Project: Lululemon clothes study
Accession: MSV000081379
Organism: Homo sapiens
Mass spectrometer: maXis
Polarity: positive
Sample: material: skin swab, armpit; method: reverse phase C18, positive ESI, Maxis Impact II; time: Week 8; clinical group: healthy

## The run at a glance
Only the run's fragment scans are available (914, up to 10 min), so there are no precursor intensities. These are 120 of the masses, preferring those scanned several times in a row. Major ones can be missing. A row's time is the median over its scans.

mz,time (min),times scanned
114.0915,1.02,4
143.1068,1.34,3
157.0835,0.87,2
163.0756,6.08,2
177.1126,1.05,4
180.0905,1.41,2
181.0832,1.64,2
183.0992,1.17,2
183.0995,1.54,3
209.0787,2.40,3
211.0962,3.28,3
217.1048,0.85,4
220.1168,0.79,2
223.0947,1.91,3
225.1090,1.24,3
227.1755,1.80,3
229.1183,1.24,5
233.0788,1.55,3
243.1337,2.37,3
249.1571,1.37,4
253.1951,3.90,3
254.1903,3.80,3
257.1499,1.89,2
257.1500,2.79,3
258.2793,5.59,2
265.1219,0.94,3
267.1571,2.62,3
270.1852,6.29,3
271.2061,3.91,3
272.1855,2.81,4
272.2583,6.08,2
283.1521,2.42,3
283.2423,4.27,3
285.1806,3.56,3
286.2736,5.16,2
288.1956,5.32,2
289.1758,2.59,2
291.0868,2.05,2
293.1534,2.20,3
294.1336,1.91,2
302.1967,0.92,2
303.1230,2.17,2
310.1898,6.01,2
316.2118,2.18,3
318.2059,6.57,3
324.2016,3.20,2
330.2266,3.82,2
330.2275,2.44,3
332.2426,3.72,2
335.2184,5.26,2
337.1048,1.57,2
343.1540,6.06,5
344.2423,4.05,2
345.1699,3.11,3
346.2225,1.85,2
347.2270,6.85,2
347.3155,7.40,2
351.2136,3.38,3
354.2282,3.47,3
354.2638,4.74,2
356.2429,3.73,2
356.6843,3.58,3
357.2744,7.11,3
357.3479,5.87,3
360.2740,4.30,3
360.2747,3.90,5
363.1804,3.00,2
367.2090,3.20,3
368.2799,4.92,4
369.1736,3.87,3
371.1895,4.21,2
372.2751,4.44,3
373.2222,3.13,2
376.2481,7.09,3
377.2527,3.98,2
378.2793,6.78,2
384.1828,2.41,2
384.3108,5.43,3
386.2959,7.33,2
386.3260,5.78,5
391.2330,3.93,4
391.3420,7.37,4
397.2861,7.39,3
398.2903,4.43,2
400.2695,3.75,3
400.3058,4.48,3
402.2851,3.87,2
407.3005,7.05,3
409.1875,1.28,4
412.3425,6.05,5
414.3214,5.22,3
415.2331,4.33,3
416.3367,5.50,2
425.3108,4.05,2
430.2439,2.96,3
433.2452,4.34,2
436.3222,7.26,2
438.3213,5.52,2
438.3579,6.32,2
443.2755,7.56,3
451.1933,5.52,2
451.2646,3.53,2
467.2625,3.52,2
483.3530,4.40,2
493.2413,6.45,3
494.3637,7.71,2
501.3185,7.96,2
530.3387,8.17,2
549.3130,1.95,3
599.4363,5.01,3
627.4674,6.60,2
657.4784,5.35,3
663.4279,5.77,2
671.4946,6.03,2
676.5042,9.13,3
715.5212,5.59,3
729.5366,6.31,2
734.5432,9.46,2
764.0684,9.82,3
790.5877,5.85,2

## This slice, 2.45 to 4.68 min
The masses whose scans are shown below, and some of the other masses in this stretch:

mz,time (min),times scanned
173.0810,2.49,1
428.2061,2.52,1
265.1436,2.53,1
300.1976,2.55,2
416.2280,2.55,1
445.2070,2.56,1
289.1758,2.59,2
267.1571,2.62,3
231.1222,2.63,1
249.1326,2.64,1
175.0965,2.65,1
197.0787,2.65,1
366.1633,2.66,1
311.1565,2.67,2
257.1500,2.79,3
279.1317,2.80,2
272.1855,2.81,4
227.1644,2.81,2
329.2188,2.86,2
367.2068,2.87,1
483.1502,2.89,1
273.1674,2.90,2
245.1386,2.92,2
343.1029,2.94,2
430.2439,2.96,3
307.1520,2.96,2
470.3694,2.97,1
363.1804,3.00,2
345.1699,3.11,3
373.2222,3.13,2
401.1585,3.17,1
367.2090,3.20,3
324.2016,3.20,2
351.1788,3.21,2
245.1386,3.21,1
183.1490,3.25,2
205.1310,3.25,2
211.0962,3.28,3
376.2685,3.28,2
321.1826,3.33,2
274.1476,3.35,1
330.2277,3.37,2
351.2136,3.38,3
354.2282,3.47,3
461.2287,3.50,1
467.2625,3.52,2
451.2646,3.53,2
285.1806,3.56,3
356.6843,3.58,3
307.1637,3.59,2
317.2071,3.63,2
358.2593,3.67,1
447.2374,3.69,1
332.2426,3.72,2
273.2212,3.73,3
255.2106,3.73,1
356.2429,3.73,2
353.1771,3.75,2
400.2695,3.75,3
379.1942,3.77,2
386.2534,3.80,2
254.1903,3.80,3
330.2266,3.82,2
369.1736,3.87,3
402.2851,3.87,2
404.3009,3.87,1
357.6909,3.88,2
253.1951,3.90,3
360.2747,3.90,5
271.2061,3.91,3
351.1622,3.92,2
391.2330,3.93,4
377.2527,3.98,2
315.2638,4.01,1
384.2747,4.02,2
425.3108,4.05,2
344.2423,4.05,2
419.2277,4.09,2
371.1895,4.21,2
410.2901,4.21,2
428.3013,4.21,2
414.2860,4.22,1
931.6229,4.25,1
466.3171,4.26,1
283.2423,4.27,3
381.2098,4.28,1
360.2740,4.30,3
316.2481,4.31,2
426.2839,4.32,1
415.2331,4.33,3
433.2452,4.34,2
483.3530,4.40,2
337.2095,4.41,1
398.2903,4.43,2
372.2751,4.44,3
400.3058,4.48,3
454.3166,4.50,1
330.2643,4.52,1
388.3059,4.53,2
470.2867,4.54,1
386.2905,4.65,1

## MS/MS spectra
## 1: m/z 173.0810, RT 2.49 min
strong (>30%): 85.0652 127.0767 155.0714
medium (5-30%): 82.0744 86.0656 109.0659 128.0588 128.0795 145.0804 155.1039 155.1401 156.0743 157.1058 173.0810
Likely formula C8H12O4 ([M+H]+, ion C8H13O4+). This scan alone may not settle the call. (p = 0.87).
Peaks:
85.0652 = C5H9O+ loss of C3H4O3
109.0659 = C7H9O+ loss of CH2O2 + H2O
127.0767 = C7H11O2+ loss of CH2O2
155.0714 = C8H11O3+ loss of H2O
173.0810 = precursor

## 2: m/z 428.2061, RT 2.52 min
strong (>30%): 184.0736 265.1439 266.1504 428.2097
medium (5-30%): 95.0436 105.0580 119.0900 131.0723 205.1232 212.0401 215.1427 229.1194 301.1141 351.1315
Tentatively the lipid LPC 9:1;O2 (C17H34NO9P, [M+H]+). This scan alone may not settle the call. (p = 0.65).
Peaks:
205.1232 = C13H17O2+
215.1427 = C15H19O+
229.1194 = C8H22O5P+
265.1439 = C15H21O4+
266.1504 = C11H25NO4P+
428.2097 = precursor

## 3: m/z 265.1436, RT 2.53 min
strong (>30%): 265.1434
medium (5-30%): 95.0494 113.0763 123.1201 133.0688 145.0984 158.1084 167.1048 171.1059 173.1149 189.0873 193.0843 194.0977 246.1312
Best ion formula, uncertain: C15H21O4+. Some main peaks are unassigned, so the spectrum may be mixed.

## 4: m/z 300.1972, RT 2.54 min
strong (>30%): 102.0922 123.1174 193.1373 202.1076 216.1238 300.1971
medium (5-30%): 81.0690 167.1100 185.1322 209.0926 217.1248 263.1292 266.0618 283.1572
By mass alone: 123.1174 C9H15+.

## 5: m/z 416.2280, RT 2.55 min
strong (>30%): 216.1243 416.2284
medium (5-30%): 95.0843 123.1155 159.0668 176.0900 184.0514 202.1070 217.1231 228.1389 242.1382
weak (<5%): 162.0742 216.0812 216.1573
Likely formula C20H33NO8 ([M+H]+, ion C20H34NO8+). This scan alone may not settle the call. (p = 0.92).
Structure candidates for C20H33NO8 [M+H]+, most likely first:
COC(=O)CCC(=O)OCCN1C(C)(C)CC(OC(=O)CCC(=O)O)CC1(C)C (in silico), p=0.16
something else, p=0.84
Peaks:
95.0843 = C7H11+
123.1155 = C9H15+
159.0668 = C7H11O4+
162.0742 = C6H12NO4+
176.0900 = C7H14NO4+
202.1070 = C9H16NO4+
216.0812 = C16H10N+
216.1243 = C10H18NO4+
216.1573 = C11H22NO3+
217.1231 = C14H17O2+
228.1389 = C15H18NO+
242.1382 = C12H20NO4+
416.2284 = precursor

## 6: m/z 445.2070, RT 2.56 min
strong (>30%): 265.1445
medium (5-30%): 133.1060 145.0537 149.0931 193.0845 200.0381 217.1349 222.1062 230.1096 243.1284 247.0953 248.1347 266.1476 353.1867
The ion is C21H33O10+. This scan alone may not settle the call. Some main peaks are unassigned, so the spectrum may be mixed.

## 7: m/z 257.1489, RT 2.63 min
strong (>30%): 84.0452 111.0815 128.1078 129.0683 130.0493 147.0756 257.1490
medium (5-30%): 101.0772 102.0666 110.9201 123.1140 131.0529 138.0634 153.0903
Best ion formula, uncertain: C12H21N2O4+. (p = 0.76).
Peaks:
84.0452 = C4H6NO+
111.0815 = C7H11O+
128.1078 = C7H14NO+
129.0683 = C10H9+
130.0493 = C5H8NO3+
147.0756 = C5H11N2O3+
153.0903 = C9H13O2+
257.1490 = precursor

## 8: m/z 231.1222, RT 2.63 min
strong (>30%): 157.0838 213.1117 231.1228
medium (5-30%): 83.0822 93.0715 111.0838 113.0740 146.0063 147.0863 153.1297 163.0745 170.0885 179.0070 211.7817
Best ion formula, uncertain: C11H19O5+. This scan alone may not settle the call. Some main peaks are unassigned, so the spectrum may be mixed.

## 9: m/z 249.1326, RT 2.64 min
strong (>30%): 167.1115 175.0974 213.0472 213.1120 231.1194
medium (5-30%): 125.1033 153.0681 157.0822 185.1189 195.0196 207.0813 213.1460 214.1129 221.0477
The ion is C11H21O6+. This scan alone may not settle the call. Some main peaks are unassigned, so the spectrum may be mixed.

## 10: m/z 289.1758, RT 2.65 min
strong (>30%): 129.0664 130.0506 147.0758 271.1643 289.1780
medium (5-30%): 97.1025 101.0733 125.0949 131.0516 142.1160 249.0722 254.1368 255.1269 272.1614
Best ion formula, uncertain: C13H25N2O5+. (p = 0.83).
Structure candidates for C13H24N2O5 [M+H]+, most likely first:
CCCCC(C)(O)CC(=O)NC(CCC(N)=O)C(=O)O, p=0.12
5-amino-2-(3-hydroxyoctanoylamino)-5-oxopentanoic acid, CCCCCC(O)CC(=O)NC(CCC(N)=O)C(=O)O (in silico), p=0.11
something else, p=0.77
Peaks:
97.1025 = C7H13+
125.0949 = C8H13O+
129.0664 = C5H9N2O2+
130.0506 = C5H8NO3+
147.0758 = C5H11N2O3+
254.1368 = C13H20NO4+ loss of H2O + NH3
271.1643 = C13H23N2O4+ loss of H2O
289.1780 = precursor

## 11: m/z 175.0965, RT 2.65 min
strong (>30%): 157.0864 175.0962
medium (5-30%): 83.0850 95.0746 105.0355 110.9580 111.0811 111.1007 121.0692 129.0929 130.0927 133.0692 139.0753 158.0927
Likely formula C8H14O4 ([M+H]+, ion C8H15O4+).

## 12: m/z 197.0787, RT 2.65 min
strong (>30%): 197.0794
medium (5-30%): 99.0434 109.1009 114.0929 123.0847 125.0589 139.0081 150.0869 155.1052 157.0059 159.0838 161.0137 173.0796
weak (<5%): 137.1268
Appears at about the same time as scan 11, and together they fit one molecule, C8H14O4, as [M+H]+ there and [M+Na]+ here. That would make the ion C8H14NaO4+.

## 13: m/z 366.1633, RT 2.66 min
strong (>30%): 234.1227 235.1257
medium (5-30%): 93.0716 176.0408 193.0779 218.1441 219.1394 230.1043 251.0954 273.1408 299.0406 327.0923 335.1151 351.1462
Precursor loses C5H8O4 to 234.1227. By mass alone: 93.0716 C7H9+.

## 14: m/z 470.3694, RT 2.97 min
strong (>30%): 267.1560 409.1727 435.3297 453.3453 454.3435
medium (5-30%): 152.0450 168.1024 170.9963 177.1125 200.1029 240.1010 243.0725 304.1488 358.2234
Precursor loses NH3 to 453.3453, H2O + NH3 to 435.3297.

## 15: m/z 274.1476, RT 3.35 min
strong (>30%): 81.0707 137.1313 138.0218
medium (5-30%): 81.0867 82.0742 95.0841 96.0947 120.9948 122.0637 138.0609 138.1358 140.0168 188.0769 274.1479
Likely formula C13H23NO3S ([M+H]+, ion C13H24NO3S+). (p = 0.94).
Structure candidates for C13H23NO3S [M+H]+, most likely first:
CC1(C)C2CCC1(C)C(NC(=O)CS(C)(=O)=O)C2 (in silico), p=0.14
something else, p=0.86
Peaks:
81.0707 = C6H9+
95.0841 = C7H11+
120.9948 = C3H5O3S+
122.0637 = C4H12NOS+
137.1313 = C10H17+
138.0218 = C3H8NO3S+
140.0168 = C6H6NOS+
274.1479 = precursor

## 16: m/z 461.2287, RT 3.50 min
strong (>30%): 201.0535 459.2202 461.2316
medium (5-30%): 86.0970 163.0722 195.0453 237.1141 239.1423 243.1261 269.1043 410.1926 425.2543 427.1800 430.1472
Precursor loses HCl to 425.2543. By mass alone: 86.0970 C5H12N+. Often a marker: 86.0970 (leucine or isoleucine immonium); isomers are possible.

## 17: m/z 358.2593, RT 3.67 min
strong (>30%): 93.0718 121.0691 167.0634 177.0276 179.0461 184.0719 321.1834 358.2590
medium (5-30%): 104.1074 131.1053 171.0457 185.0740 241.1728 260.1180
By mass alone: 104.1074 C5H14NO+, 93.0718 C7H9+. Often a marker: 104.1074 (choline); isomers are possible.

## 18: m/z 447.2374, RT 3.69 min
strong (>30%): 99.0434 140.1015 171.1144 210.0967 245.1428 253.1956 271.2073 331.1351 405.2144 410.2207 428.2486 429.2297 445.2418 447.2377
Precursor loses H2O to 429.2297, C6H8O6 to 271.2073.

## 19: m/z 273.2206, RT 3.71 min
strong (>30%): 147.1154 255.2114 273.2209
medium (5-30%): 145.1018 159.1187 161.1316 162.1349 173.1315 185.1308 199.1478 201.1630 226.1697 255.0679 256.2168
The ion is C19H29O+. (p = 1.00).
Peaks:
145.1018 = C11H13+
147.1154 = C11H15+
159.1187 = C12H15+
161.1316 = C12H17+
173.1315 = C13H17+
185.1308 = C14H17+ loss of C5H12O
199.1478 = C15H19+ loss of C4H10O
201.1630 = C15H21+ loss of C4H8O
255.2114 = C19H27+ loss of H2O
273.2209 = precursor

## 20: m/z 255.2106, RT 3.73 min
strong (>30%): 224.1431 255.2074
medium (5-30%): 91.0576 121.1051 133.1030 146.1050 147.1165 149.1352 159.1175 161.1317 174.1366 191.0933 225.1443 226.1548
The ion is C19H27+. Another ion of the same compound would help confirm this.

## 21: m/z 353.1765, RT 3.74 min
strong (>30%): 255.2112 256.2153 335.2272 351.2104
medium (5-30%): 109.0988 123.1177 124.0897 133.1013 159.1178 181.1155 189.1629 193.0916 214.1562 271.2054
By mass alone: 123.1177 C9H15+.

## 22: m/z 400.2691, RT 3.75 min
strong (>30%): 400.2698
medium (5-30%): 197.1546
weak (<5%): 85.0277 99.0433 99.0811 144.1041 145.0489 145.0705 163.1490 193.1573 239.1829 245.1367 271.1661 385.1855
Lipid: CAR 14:2;O2 (C21H37NO6, [M+H]+).
Peaks:
85.0277 = C4H5O2+
99.0433 = C5H7O2+
99.0811 = C6H11O+
145.0489 = C6H9O4+
163.1490 = C12H19+
193.1573 = C13H21O+
197.1546 = C12H21O2+
245.1367 = C12H21O5+
400.2698 = precursor

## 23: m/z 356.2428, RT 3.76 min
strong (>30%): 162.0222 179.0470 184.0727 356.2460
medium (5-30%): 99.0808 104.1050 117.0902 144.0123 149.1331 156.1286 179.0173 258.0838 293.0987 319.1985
By mass alone: 149.1331 C11H17+.

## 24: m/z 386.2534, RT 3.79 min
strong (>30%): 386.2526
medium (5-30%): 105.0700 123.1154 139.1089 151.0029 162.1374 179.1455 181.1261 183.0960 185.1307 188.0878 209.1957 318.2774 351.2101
Best ion formula, uncertain: C20H36NO6+. The call may need more than this one scan. Some main peaks are unassigned, so the spectrum may be mixed.

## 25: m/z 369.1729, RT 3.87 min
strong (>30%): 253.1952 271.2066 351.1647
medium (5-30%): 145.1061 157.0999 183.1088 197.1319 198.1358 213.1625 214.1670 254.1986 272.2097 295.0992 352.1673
Formula C19H28O5S, ion [M+H]+. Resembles dehydroepiandrosterone sulfate (CC12CCC3C(CC=C4CC(OS(=O)(=O)O)CCC43C)C1CCC2=O) but not peak for peak; possibly an isomer.
Peaks:
145.1061 = C8H17S+
157.0999 = C12H13+
197.1319 = C15H17+
213.1625 = C16H21+
271.2066 = C19H27O+ loss of H2O4S
295.0992 = C15H19O4S+ loss of C4H10O
351.1647 = C19H27O4S+ loss of H2O

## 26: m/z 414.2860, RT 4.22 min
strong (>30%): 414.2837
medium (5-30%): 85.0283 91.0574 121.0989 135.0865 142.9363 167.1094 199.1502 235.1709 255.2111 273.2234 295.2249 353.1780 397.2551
Best ion formula, uncertain: C22H40NO6+. The call may need more than this one scan. (p = 0.56).
Peaks:
85.0283 = C4H5O2+
199.1502 = C15H19+
235.1709 = C15H23O2+
255.2111 = C19H27+
273.2234 = C19H29O+
295.2249 = C18H31O3+
397.2551 = C22H37O6+ loss of NH3
414.2837 = precursor

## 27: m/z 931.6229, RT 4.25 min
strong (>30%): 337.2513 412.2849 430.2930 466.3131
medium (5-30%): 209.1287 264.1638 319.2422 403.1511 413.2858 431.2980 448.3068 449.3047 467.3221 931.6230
The ion is C52H87N2O12+. (p = 1.00).
Peaks:
209.1287 = C11H17N2O2+
319.2422 = C24H31+
412.2849 = C26H38NO3+
430.2930 = C26H40NO4+
448.3068 = C26H42NO5+
931.6230 = precursor

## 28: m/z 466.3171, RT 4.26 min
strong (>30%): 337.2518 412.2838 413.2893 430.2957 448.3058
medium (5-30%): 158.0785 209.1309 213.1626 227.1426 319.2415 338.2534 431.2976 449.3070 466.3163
C26H43NO6, seen as [M+H]+. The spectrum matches glycocholic acid, CC(CCC(=O)NCC(=O)O)C1CCC2C3C(O)CC4CC(O)CCC4(C)C3CC(O)C12C (MSI level 2).
Peaks:
209.1309 = C16H17+
213.1626 = C16H21+
227.1426 = C16H19O+
319.2415 = C24H31+
337.2518 = C24H33O+
412.2838 = C26H38NO3+ loss of 3 H2O
430.2957 = C26H40NO4+ loss of 2 H2O
448.3058 = C26H42NO5+ loss of H2O
466.3163 = precursor

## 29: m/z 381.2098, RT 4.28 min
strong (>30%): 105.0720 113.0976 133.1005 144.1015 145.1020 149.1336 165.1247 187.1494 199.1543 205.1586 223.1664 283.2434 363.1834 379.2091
By mass alone: 149.1336 C11H17+.

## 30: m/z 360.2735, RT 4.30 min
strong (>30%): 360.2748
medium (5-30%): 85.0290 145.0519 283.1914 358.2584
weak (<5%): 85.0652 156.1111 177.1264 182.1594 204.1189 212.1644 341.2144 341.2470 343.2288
[M+H]+ of CAR 12:0;O, C19H37NO5 (rule-based lipid annotation).
Peaks:
85.0290 = C4H5O2+
85.0652 = C5H9O+
177.1264 = C12H17O+
212.1644 = C12H22NO2+
283.1914 = C16H27O4+
360.2748 = precursor

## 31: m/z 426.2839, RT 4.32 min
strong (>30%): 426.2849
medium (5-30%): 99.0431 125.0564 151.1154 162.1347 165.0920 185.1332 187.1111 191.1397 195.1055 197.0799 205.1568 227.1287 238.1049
Best ion formula, uncertain: C23H40NO6+. Another ion of the same compound would help confirm this. (p = 0.51).
Peaks:
99.0431 = C5H7O2+
165.0920 = C10H13O2+
185.1332 = C14H17+
187.1111 = C13H15O+
197.0799 = C10H13O4+
205.1568 = C14H21O+
227.1287 = C12H19O4+
238.1049 = C12H16NO4+
426.2849 = precursor

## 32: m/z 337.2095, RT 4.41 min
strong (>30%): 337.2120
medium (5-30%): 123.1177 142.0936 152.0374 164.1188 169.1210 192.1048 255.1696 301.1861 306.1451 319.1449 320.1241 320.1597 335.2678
The ion is C16H30N2NaO4+. Another ion of the same compound would help confirm this.

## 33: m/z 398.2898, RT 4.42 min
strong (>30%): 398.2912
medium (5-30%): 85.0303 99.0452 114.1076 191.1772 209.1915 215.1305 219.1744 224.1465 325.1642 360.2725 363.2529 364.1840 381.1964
Best ion formula, uncertain: C22H40NO5+.

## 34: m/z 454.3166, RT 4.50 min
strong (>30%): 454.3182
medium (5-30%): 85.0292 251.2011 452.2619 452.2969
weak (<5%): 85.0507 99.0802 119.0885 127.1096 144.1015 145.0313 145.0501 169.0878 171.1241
acylcarnitine; CAR 18:3;O2; C25H43NO6; [M+H]+. The places of the oxygens and of any double bond are not determined.
Peaks:
85.0292 = C4H5O2+
99.0802 = C6H11O+
144.1015 = C7H14NO2+
145.0501 = C6H9O4+
169.0878 = C9H13O3+
251.2011 = C16H27O2+
454.3182 = precursor

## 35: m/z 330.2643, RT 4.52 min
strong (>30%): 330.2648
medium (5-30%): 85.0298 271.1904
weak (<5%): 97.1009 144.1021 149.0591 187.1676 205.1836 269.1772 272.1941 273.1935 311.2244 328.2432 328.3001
Lipid: CAR 11:0 (C18H35NO4, [M+H]+).
Peaks:
85.0298 = C4H5O2+
97.1009 = C7H13+
144.1021 = C7H14NO2+
149.0591 = C9H9O2+
187.1676 = C11H23O2+
271.1904 = C15H27O4+ loss of C3H9N
330.2648 = precursor

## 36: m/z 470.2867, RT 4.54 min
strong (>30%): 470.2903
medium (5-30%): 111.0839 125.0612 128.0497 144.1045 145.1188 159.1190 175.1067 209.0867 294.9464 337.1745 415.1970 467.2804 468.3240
Best ion formula, uncertain: C26H41NNaO5+. Another ion of the same compound would help confirm this.

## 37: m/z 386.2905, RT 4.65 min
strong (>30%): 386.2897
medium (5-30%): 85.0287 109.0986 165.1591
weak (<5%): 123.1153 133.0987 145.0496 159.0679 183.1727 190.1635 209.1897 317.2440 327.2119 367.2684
Lipid: CAR 14:1;O (C21H39NO5, [M+H]+).
Peaks:
85.0287 = C4H5O2+
123.1153 = C9H15+
145.0496 = C6H9O4+
183.1727 = C12H23O+
209.1897 = C14H25O+
386.2897 = precursor

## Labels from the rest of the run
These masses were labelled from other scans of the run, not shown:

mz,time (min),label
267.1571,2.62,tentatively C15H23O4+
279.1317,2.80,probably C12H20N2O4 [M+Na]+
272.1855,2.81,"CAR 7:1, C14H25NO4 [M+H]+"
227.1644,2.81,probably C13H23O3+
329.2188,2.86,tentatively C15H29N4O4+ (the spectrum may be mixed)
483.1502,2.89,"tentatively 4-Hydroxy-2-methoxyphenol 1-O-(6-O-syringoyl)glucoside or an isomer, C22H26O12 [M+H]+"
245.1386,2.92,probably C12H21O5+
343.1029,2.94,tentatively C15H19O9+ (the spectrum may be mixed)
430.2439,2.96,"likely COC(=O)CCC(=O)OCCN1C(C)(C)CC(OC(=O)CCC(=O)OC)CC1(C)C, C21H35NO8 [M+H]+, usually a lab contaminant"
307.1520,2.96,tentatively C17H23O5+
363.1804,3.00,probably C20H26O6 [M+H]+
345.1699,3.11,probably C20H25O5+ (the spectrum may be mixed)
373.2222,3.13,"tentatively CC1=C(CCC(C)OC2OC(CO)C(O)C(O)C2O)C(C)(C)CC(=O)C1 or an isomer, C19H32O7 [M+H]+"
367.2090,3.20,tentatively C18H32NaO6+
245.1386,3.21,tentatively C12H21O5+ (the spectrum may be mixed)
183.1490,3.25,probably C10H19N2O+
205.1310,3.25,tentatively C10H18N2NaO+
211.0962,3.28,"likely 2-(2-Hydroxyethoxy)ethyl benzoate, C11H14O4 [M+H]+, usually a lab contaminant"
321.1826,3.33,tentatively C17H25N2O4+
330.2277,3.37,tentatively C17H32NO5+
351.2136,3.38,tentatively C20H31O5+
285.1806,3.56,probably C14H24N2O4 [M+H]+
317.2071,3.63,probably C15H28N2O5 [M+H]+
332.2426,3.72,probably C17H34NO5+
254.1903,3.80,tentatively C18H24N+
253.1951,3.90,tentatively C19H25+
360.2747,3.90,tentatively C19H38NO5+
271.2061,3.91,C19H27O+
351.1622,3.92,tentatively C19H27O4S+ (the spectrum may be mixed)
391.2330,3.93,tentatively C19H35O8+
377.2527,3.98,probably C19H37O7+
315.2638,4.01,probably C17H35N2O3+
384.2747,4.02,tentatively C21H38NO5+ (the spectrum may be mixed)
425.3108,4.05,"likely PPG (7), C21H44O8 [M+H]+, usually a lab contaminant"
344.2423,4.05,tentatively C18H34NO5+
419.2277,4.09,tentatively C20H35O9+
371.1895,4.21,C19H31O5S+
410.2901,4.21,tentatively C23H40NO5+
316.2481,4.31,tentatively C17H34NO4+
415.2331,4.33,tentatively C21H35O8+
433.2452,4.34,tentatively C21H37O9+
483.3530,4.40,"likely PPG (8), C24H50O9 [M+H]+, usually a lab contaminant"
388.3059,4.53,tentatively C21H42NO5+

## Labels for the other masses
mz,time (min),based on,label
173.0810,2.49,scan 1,probably C8H12O4 [M+H]+
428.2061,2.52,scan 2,"tentatively LPC 9:1;O2, C17H34NO9P [M+H]+"
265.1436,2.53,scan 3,tentatively C15H21O4+ (the spectrum may be mixed)
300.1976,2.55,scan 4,no label
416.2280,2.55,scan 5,probably C20H33NO8 [M+H]+
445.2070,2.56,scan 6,probably C21H33O10+ (the spectrum may be mixed)
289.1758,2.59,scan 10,tentatively C13H25N2O5+
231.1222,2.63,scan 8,tentatively C11H19O5+ (the spectrum may be mixed)
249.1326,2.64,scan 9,probably C11H21O6+ (the spectrum may be mixed)
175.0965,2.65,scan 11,probably C8H14O4 [M+H]+
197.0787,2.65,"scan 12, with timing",probably [M+Na]+ of the molecule that gives 175.0965 (C8H14O4)
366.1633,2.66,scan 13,no label
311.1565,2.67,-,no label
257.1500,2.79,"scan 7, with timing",probably [M+H]+ of the molecule that gives 279.1317 (C12H20N2O4)
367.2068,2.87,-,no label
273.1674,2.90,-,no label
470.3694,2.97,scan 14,no label
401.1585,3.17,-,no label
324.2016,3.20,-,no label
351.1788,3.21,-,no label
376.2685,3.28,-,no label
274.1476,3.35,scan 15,probably C13H23NO3S [M+H]+
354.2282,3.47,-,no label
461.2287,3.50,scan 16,no label
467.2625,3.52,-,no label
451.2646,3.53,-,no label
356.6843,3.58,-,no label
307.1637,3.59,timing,probably [M+Na]+ of the molecule that gives 285.1806 (C14H24N2O4)
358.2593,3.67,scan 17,no label
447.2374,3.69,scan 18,no label
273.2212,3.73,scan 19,C19H29O+
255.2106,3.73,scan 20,probably C19H27+
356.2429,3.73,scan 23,no label
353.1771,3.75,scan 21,no label
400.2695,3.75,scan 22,"CAR 14:2;O2, C21H37NO6 [M+H]+"
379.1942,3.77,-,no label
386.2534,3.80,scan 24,tentatively C20H36NO6+ (the spectrum may be mixed)
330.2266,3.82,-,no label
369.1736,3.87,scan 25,"tentatively dehydroepiandrosterone sulfate or an isomer, C19H28O5S [M+H]+"
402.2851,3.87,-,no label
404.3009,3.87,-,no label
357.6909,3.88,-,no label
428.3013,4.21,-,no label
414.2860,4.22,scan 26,tentatively C22H40NO6+
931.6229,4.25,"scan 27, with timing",probably [2M+H]+ of the molecule that gives 466.3171 (putatively glycocholic acid)
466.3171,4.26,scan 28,"putatively glycocholic acid, C26H43NO6 [M+H]+"
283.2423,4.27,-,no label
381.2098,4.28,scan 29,no label
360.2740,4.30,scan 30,"CAR 12:0;O, C19H37NO5 [M+H]+"
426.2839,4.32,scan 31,tentatively C23H40NO6+
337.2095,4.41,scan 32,probably C16H30N2NaO4+
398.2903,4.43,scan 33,tentatively C22H40NO5+
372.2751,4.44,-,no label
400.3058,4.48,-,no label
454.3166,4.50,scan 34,"CAR 18:3;O2, C25H43NO6 [M+H]+"
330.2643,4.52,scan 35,"CAR 11:0, C18H35NO4 [M+H]+"
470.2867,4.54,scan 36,tentatively C26H41NNaO5+
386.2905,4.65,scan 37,"CAR 14:1;O, C21H39NO5 [M+H]+"

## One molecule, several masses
- At 2.65 min, 2 masses probably come from one molecule, C8H14O4: 175.0965 [M+H]+ and 197.0787 [M+Na]+.
- At 2.80 min, 2 masses probably come from one molecule, C12H20N2O4: 279.1317 [M+Na]+ and 257.1500 [M+H]+.
- At 3.56 min, 2 masses probably come from one molecule, C14H24N2O4: 285.1806 [M+H]+ and 307.1637 [M+Na]+.
- At 4.26 min, 2 masses probably come from one molecule, putatively glycocholic acid (C26H43NO6): 466.3171 [M+H]+ and 931.6229 [2M+H]+.